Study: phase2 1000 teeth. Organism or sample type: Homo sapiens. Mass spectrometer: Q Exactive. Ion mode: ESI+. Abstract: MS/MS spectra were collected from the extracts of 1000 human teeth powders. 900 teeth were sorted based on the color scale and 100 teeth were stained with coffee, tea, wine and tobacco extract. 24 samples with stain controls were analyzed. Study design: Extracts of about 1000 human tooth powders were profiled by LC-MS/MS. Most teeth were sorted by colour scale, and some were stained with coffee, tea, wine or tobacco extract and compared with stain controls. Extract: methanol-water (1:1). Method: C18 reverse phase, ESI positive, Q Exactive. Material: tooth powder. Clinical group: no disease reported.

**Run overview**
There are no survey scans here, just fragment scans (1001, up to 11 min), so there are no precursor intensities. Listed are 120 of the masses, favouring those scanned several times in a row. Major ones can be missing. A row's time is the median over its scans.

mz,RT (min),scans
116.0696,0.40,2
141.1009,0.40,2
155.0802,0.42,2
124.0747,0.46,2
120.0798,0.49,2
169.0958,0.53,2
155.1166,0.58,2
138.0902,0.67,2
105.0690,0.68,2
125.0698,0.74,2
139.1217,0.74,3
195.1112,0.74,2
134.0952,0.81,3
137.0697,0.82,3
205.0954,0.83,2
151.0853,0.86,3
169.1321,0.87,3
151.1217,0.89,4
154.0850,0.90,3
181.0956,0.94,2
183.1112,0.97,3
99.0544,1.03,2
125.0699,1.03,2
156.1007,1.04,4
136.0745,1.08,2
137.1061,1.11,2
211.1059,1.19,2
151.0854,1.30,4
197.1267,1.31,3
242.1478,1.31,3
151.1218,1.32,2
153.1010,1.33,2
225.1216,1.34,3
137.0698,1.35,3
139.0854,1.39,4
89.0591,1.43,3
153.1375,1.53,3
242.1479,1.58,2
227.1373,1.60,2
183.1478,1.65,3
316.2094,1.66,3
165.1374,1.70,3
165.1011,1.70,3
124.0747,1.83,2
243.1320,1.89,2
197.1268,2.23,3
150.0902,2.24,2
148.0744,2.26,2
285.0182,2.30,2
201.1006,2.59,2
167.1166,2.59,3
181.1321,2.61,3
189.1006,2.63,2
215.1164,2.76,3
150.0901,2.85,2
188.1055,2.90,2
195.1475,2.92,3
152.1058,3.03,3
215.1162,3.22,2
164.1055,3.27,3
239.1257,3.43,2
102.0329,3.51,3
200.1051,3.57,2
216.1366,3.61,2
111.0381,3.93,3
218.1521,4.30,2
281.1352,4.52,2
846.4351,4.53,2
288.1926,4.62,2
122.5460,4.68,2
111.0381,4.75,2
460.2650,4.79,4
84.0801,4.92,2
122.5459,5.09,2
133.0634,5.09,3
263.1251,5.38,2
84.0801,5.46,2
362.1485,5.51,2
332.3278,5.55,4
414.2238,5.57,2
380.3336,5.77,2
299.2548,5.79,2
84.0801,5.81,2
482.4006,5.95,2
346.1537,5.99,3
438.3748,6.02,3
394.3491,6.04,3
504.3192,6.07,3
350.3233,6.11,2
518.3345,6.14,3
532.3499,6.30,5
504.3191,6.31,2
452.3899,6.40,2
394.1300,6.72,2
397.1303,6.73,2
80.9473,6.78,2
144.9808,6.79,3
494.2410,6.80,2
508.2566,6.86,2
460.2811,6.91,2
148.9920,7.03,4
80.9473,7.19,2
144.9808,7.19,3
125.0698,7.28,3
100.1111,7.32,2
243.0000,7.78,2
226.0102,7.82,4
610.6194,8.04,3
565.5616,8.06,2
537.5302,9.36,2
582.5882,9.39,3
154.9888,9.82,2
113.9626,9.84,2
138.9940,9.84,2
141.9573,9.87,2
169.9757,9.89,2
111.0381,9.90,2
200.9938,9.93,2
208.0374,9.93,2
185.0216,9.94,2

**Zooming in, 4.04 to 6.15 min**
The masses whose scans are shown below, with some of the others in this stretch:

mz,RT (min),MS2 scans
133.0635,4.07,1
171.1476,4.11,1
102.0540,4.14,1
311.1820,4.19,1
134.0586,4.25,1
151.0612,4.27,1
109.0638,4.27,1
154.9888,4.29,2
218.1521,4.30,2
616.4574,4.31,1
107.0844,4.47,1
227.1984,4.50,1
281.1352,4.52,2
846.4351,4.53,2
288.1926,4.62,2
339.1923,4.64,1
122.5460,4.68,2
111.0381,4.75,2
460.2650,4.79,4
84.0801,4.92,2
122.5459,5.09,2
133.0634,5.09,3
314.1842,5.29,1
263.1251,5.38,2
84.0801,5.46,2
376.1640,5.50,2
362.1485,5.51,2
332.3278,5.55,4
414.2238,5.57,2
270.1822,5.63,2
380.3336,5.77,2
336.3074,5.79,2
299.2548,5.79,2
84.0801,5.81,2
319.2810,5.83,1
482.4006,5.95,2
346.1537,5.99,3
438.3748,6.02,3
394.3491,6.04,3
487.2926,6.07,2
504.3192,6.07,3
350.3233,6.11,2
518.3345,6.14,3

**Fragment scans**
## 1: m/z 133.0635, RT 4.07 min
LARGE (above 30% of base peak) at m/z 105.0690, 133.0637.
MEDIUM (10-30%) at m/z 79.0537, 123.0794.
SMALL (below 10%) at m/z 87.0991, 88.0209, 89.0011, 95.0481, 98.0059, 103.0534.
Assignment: Composition C9H9O+; not identified further. Class: Benzene and substituted derivatives.
Peaks: m/z 79.0537 C6H7+ (C3H2O lost) | m/z 103.0534 C8H7+ (CH2O lost) | m/z 105.0690 C8H9+ (CO lost) | m/z 133.0637 precursor

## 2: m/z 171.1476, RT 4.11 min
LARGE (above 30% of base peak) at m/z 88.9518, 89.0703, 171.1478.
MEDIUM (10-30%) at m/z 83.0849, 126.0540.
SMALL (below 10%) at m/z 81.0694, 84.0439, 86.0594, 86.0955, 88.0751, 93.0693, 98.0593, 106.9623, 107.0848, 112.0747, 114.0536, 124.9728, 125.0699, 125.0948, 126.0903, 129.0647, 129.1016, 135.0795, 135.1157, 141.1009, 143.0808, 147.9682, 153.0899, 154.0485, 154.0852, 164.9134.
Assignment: Ion C9H19N2O+, likely [M+H]+ of C9H18N2O; structure open.
Structure candidates for C9H18N2O [M+H]+, most likely first: 2-amino-N-cyclohexylpropanamide, CC(N)C(=O)NC1CCCCC1: 0.13 | 1-Cyclohexyl-3-ethylurea, CCNC(=O)NC1CCCCC1: 0.06 | not listed: 0.81
Peaks: m/z 83.0849 C6H11+ (C3H8N2O lost) | m/z 84.0439 C4H6NO+ (C5H13N lost) | m/z 86.0594 C4H8NO+ (C5H11N lost) | m/z 86.0955 C5H12N+ (C4H7NO lost) | m/z 89.0703 C3H9N2O+ (C6H10 lost) | m/z 98.0593 C5H8NO+ (C4H11N lost) | m/z 107.0848 C8H11+ | m/z 171.1478 precursor

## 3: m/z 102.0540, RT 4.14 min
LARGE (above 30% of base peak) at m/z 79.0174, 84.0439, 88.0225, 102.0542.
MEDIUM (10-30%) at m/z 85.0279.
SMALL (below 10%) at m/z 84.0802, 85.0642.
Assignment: Ion C4H8NO2+, likely [M+H]+ of C4H7NO2; structure open.
Structure candidates, most likely first: .gamma.-Amino-.beta.-hydroxybutyric acid, NCC(O)CC(=O)O as [M+H-H2O]+: 0.19 | 4-aminobut-2-enoic acid, NCC=CC(=O)O as [M+H]+: 0.04 | 3-iminobutanoic acid, CC(=N)CC(=O)O as [M+H]+: 0.03 | not listed: 0.74
Peaks: m/z 84.0439 C4H6NO+ (H2O lost) | m/z 85.0279 C4H5O2+ (NH3 lost) | m/z 102.0542 precursor

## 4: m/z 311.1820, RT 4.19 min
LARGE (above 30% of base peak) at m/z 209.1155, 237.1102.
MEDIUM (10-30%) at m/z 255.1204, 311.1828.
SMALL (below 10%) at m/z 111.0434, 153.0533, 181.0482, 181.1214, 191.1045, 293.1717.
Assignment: Best ion formula, uncertain: C17H27O5+.
Peaks: m/z 111.0434 C6H7O2+ | m/z 153.0533 C8H9O3+ | m/z 191.1045 C12H15O2+ | m/z 209.1155 C12H17O3+ | m/z 237.1102 C13H17O4+ (C4H10O lost) | m/z 255.1204 C13H19O5+ (C4H8 lost) | m/z 293.1717 C17H25O4+ (H2O lost) | m/z 311.1828 precursor

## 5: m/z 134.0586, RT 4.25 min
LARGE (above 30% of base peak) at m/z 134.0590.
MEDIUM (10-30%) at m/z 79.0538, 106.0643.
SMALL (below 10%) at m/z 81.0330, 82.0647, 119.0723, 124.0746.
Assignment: Composition C8H8NO+; not identified further.
Peaks: m/z 79.0538 C6H7+ (C2HNO lost) | m/z 81.0330 C5H5O+ (C3H3N lost) | m/z 106.0643 C7H8N+ (CO lost) | m/z 134.0590 precursor

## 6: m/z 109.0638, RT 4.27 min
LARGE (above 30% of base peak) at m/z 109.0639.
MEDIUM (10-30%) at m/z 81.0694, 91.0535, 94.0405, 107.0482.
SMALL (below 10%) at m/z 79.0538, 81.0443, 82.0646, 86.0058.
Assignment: Composition C7H9O+; not identified further. Class: Phenols.
Peaks: m/z 79.0538 C6H7+ (CH2O lost) | m/z 81.0694 C6H9+ (CO lost) | m/z 91.0535 C7H7+ (H2O lost) | m/z 94.0405 C6H6O+• | m/z 109.0639 precursor

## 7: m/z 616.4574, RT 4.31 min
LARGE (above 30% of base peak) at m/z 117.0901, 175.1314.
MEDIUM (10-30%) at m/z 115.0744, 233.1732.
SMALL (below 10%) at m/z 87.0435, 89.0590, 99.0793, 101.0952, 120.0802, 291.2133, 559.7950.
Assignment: [M+NH4]+ of C30H62O11: PPG (10), CC(O)COC(C)COC(C)COC(C)COC(C)COC(C)COC(C)COC(C)COC(C)COC(C)CO, or an isomer much like it. Class: Organooxygen compounds.
Structure candidates for C30H62O11 [M+NH4]+, most likely first: PPG (10), CC(O)COC(C)COC(C)COC(C)COC(C)COC(C)COC(C)COC(C)COC(C)COC(C)CO: 0.48 | CC(O)COC(C)COC(C)COC(C)COC(C)COCC(C)OCC(C)OCC(C)OCC(C)OCC(C)O: 0.10 | not listed: 0.42
Peaks: m/z 101.0952 C6H13O+ | m/z 115.0744 C6H11O2+ | m/z 117.0901 C6H13O2+ | m/z 175.1314 C9H19O3+ | m/z 233.1732 C12H25O4+

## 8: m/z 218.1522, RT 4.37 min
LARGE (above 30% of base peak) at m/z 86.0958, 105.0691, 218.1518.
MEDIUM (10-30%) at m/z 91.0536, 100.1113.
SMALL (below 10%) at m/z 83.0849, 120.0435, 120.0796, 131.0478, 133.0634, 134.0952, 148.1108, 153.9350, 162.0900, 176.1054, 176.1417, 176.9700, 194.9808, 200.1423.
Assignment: Composition C14H20NO+; not identified further.
Peaks: m/z 83.0849 C6H11+ | m/z 86.0958 C5H12N+ | m/z 91.0536 C7H7+ | m/z 100.1113 C6H14N+ | m/z 105.0691 C8H9+ | m/z 120.0796 C8H10N+ (C6H10O lost) | m/z 162.0900 C10H12NO+ (C4H8 lost) | m/z 218.1518 precursor

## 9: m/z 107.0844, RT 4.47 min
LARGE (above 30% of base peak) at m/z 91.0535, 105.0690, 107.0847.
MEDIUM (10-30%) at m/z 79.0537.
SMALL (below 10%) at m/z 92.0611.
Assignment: Composition C8H11+; not identified further.
Structure candidates for C8H12O [M+H-H2O]+, most likely first: 2,5-dimethylcyclohexa-2,4-dien-1-ol, CC1=CC=C(C)C(O)C1: 0.07 | 1,5-dimethylcyclohexa-2,4-dien-1-ol, CC1=CC=CC(C)(O)C1: 0.06 | 1,4-dimethylcyclohexa-2,4-dien-1-ol, CC1=CCC(C)(O)C=C1: 0.05 | not listed: 0.82
Peaks: m/z 79.0537 C6H7+ (C2H4 lost) | m/z 91.0535 C7H7+ (CH4 lost) | m/z 107.0847 precursor

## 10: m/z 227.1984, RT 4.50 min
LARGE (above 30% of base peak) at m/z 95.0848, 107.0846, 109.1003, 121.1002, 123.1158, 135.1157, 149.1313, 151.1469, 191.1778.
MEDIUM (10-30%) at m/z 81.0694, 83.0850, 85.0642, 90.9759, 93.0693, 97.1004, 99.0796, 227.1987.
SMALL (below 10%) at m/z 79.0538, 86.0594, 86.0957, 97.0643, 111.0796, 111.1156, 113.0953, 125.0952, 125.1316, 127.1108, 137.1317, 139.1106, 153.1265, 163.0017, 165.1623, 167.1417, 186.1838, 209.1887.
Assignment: Composition C14H27O2+; not identified further.
Peaks: m/z 81.0694 C6H9+ | m/z 83.0850 C6H11+ | m/z 85.0642 C5H9O+ | m/z 93.0693 C7H9+ | m/z 95.0848 C7H11+ | m/z 97.1004 C7H13+ | m/z 99.0796 C6H11O+ | m/z 107.0846 C8H11+ | m/z 109.1003 C8H13+ | m/z 111.1156 C8H15+ | m/z 113.0953 C7H13O+ | m/z 121.1002 C9H13+ | m/z 123.1158 C9H15+ | m/z 127.1108 C8H15O+ | m/z 139.1106 C9H15O+ (C5H12O lost) | m/z 149.1313 C11H17+ | m/z 151.1469 C11H19+ (C3H8O2 lost) | m/z 167.1417 C11H19O+ (C3H8O lost) | m/z 191.1778 C14H23+ (2 H2O lost) | m/z 227.1987 precursor

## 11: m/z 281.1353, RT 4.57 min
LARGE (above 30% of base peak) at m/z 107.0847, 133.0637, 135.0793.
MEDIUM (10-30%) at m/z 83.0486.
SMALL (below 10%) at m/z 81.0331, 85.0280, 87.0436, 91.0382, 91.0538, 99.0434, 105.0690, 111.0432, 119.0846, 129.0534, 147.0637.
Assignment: Composition C15H21O5+; not identified further.
Peaks: m/z 81.0331 C5H5O+ | m/z 83.0486 C5H7O+ | m/z 85.0280 C4H5O2+ | m/z 91.0382 C3H7O3+ | m/z 107.0847 C8H11+ | m/z 111.0432 C6H7O2+ | m/z 119.0846 C9H11+ | m/z 129.0534 C6H9O3+ | m/z 133.0637 C9H9O+ | m/z 135.0793 C9H11O+ | m/z 147.0637 C6H11O4+

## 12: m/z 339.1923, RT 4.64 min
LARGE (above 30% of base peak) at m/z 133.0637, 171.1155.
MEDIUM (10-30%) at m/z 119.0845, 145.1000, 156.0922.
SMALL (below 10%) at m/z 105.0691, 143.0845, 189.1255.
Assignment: Composition C22H27O3+; not identified further. Class: Benzene and substituted derivatives.
Peaks: m/z 119.0845 C9H11+ | m/z 133.0637 C9H9O+ | m/z 143.0845 C11H11+ | m/z 145.1000 C11H13+ | m/z 156.0922 C12H12+• | m/z 171.1155 C13H15+ | m/z 189.1255 C13H17O+

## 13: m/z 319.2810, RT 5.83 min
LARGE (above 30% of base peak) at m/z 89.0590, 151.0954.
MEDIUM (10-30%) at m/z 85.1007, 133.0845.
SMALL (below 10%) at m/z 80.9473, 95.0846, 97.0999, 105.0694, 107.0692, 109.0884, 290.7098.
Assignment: Composition C18H39O4+; not identified further. Class: Organooxygen compounds.
Peaks: m/z 85.1007 C6H13+ | m/z 151.0954 C6H15O4+

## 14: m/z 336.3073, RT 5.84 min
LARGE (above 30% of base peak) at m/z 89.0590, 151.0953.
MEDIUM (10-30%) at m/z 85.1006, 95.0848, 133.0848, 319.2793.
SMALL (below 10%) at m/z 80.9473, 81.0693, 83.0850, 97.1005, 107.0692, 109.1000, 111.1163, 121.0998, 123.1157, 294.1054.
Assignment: Likely Triethylene Glycol Monododecyl Ether, CCCCCCCCCCCCOCCOCCOCCO or a close isomer (C18H38O4, [M+NH4]+). Class: Organooxygen compounds.
Peaks: m/z 81.0693 C6H9+ | m/z 85.1006 C6H13+ | m/z 95.0848 C7H11+ | m/z 107.0692 C4H11O3+ | m/z 151.0953 C6H15O4+

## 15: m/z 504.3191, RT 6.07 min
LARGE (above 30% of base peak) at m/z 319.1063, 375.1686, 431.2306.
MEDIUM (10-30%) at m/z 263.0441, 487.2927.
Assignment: Tentatively CC(C)(C)c1cc2c(c(C(C)(C)C)c1)OP(=O)(O)Oc1c(cc(C(C)(C)C)cc1C(C)(C)C)C2 (C29H43O4P, [M+NH4]+).
Structure candidates for C29H43O4P [M+NH4]+, most likely first: CC(C)(C)c1cc2c(c(C(C)(C)C)c1)OP(=O)(O)Oc1c(cc(C(C)(C)C)cc1C(C)(C)C)C2: 0.63 | not listed: 0.37
Peaks: m/z 263.0441 C13H12O4P+ | m/z 319.1063 C17H20O4P+ | m/z 375.1686 C21H28O4P+ | m/z 431.2306 C25H36O4P+ (C4H11N lost) | m/z 487.2927 C29H44O4P+ (NH3 lost)

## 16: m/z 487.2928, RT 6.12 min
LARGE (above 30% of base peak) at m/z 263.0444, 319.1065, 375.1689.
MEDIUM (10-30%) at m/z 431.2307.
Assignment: Comes out with scan 15, and together they fit one molecule, C29H43O4P, as [M+NH4]+ there and [M+H]+ here. Tentatively CC(C)(C)c1cc2c(c(C(C)(C)C)c1)OP(=O)(O)Oc1c(cc(C(C)(C)C)cc1C(C)(C)C)C2 (C29H43O4P, [M+H]+). Class: Organic phosphoric acids and derivatives.
Structure candidates for C29H43O4P [M+H]+, most likely first: CC(C)(C)c1cc2c(c(C(C)(C)C)c1)OP(=O)(O)Oc1c(cc(C(C)(C)C)cc1C(C)(C)C)C2: 0.54 | CC(C)(C)c1ccc2c(C(C)(C)C)c1Cc1c(C(C)(C)C)ccc(c1C(C)(C)C)OP(=O)(O)O2: 0.04 | COP1(=O)Oc2c(cc(C(C)(C)C)cc2C(C)(C)C)-c2cc(C(C)(C)C)cc(C(C)(C)C)c2O1: 0.04 | CC(C)(C)c1cc2c(c(C(C)(C)C)c1)Cc1c(cc(C(C)(C)C)cc1C(C)(C)C)OP(=O)(O)O2: 0.04 | not listed: 0.34
Peaks: m/z 263.0444 C13H12O4P+ | m/z 319.1065 C17H20O4P+ | m/z 375.1689 C21H28O4P+ | m/z 431.2307 C25H36O4P+ (C4H8 lost)

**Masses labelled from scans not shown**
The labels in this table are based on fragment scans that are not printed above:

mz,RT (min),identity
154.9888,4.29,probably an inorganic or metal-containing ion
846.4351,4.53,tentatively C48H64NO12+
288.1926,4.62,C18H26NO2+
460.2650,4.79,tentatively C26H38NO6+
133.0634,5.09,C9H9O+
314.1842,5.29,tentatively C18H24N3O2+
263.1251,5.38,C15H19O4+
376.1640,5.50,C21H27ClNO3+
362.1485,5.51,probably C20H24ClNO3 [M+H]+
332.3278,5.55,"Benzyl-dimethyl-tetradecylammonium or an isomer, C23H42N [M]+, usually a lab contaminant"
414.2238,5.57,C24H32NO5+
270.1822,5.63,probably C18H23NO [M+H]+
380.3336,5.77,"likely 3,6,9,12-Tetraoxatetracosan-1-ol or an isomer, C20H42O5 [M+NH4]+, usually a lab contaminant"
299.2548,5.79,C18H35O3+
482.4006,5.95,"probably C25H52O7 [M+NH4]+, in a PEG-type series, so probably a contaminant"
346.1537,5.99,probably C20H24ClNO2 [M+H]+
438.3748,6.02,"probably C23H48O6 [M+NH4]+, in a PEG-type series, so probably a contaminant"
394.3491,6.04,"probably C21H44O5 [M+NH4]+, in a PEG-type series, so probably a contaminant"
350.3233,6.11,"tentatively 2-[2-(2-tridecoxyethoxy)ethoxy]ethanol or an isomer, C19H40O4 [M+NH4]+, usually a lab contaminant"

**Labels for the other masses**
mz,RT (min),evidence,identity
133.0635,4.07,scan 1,C9H9O+
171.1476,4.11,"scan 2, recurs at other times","probably C9H18N2O [M+H]+ (perhaps background, or a peak's tail)"
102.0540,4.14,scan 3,probably C4H7NO2 [M+H]+
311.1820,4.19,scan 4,tentatively C17H27O5+
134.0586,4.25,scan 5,C8H8NO+
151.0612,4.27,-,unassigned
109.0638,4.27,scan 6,C7H9O+
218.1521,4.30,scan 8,C14H20NO+
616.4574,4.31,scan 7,"PPG (10) or an isomer, C30H62O11 [M+NH4]+, usually a lab contaminant"
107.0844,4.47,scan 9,C8H11+
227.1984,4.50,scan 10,C14H27O2+
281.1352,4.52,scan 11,C15H21O5+
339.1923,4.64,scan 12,C22H27O3+
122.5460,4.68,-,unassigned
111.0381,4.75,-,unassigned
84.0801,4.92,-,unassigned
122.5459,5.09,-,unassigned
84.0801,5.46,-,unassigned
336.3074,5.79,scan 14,"likely Triethylene Glycol Monododecyl Ether or an isomer, C18H38O4 [M+NH4]+, usually a lab contaminant"
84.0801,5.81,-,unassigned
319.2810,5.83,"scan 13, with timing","probably [M+H]+ of the molecule that gives 336.3074 (likely Triethylene Glycol Monododecyl Ether or an isomer), usually a lab contaminant"
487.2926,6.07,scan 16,"tentatively CC(C)(C)c1cc2c(c(C(C)(C)C)c1)OP(=O)(O)Oc1c(cc(C(C)(C)C)cc1C(C)(C)C)C2, C29H43O4P [M+H]+, usually a lab contaminant"
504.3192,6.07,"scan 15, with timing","probably [M+NH4]+ of the molecule that gives 487.2926 (C29H43O4P), usually a lab contaminant"
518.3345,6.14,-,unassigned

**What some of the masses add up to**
- At 5.79 min, 2 masses probably come from one molecule, likely Triethylene Glycol Monododecyl Ether or an isomer (C18H38O4), usually a lab contaminant: 336.3074 [M+NH4]+ and 319.2810 [M+H]+.
- At 6.07 min, 2 masses probably come from one molecule, tentatively CC(C)(C)c1cc2c(c(C(C)(C)C)c1)OP(=O)(O)Oc1c(cc(C(C)(C)C)cc1C(C)(C)C)C2 (C29H43O4P), usually a lab contaminant: 487.2926 [M+H]+ and 504.3192 [M+NH4]+.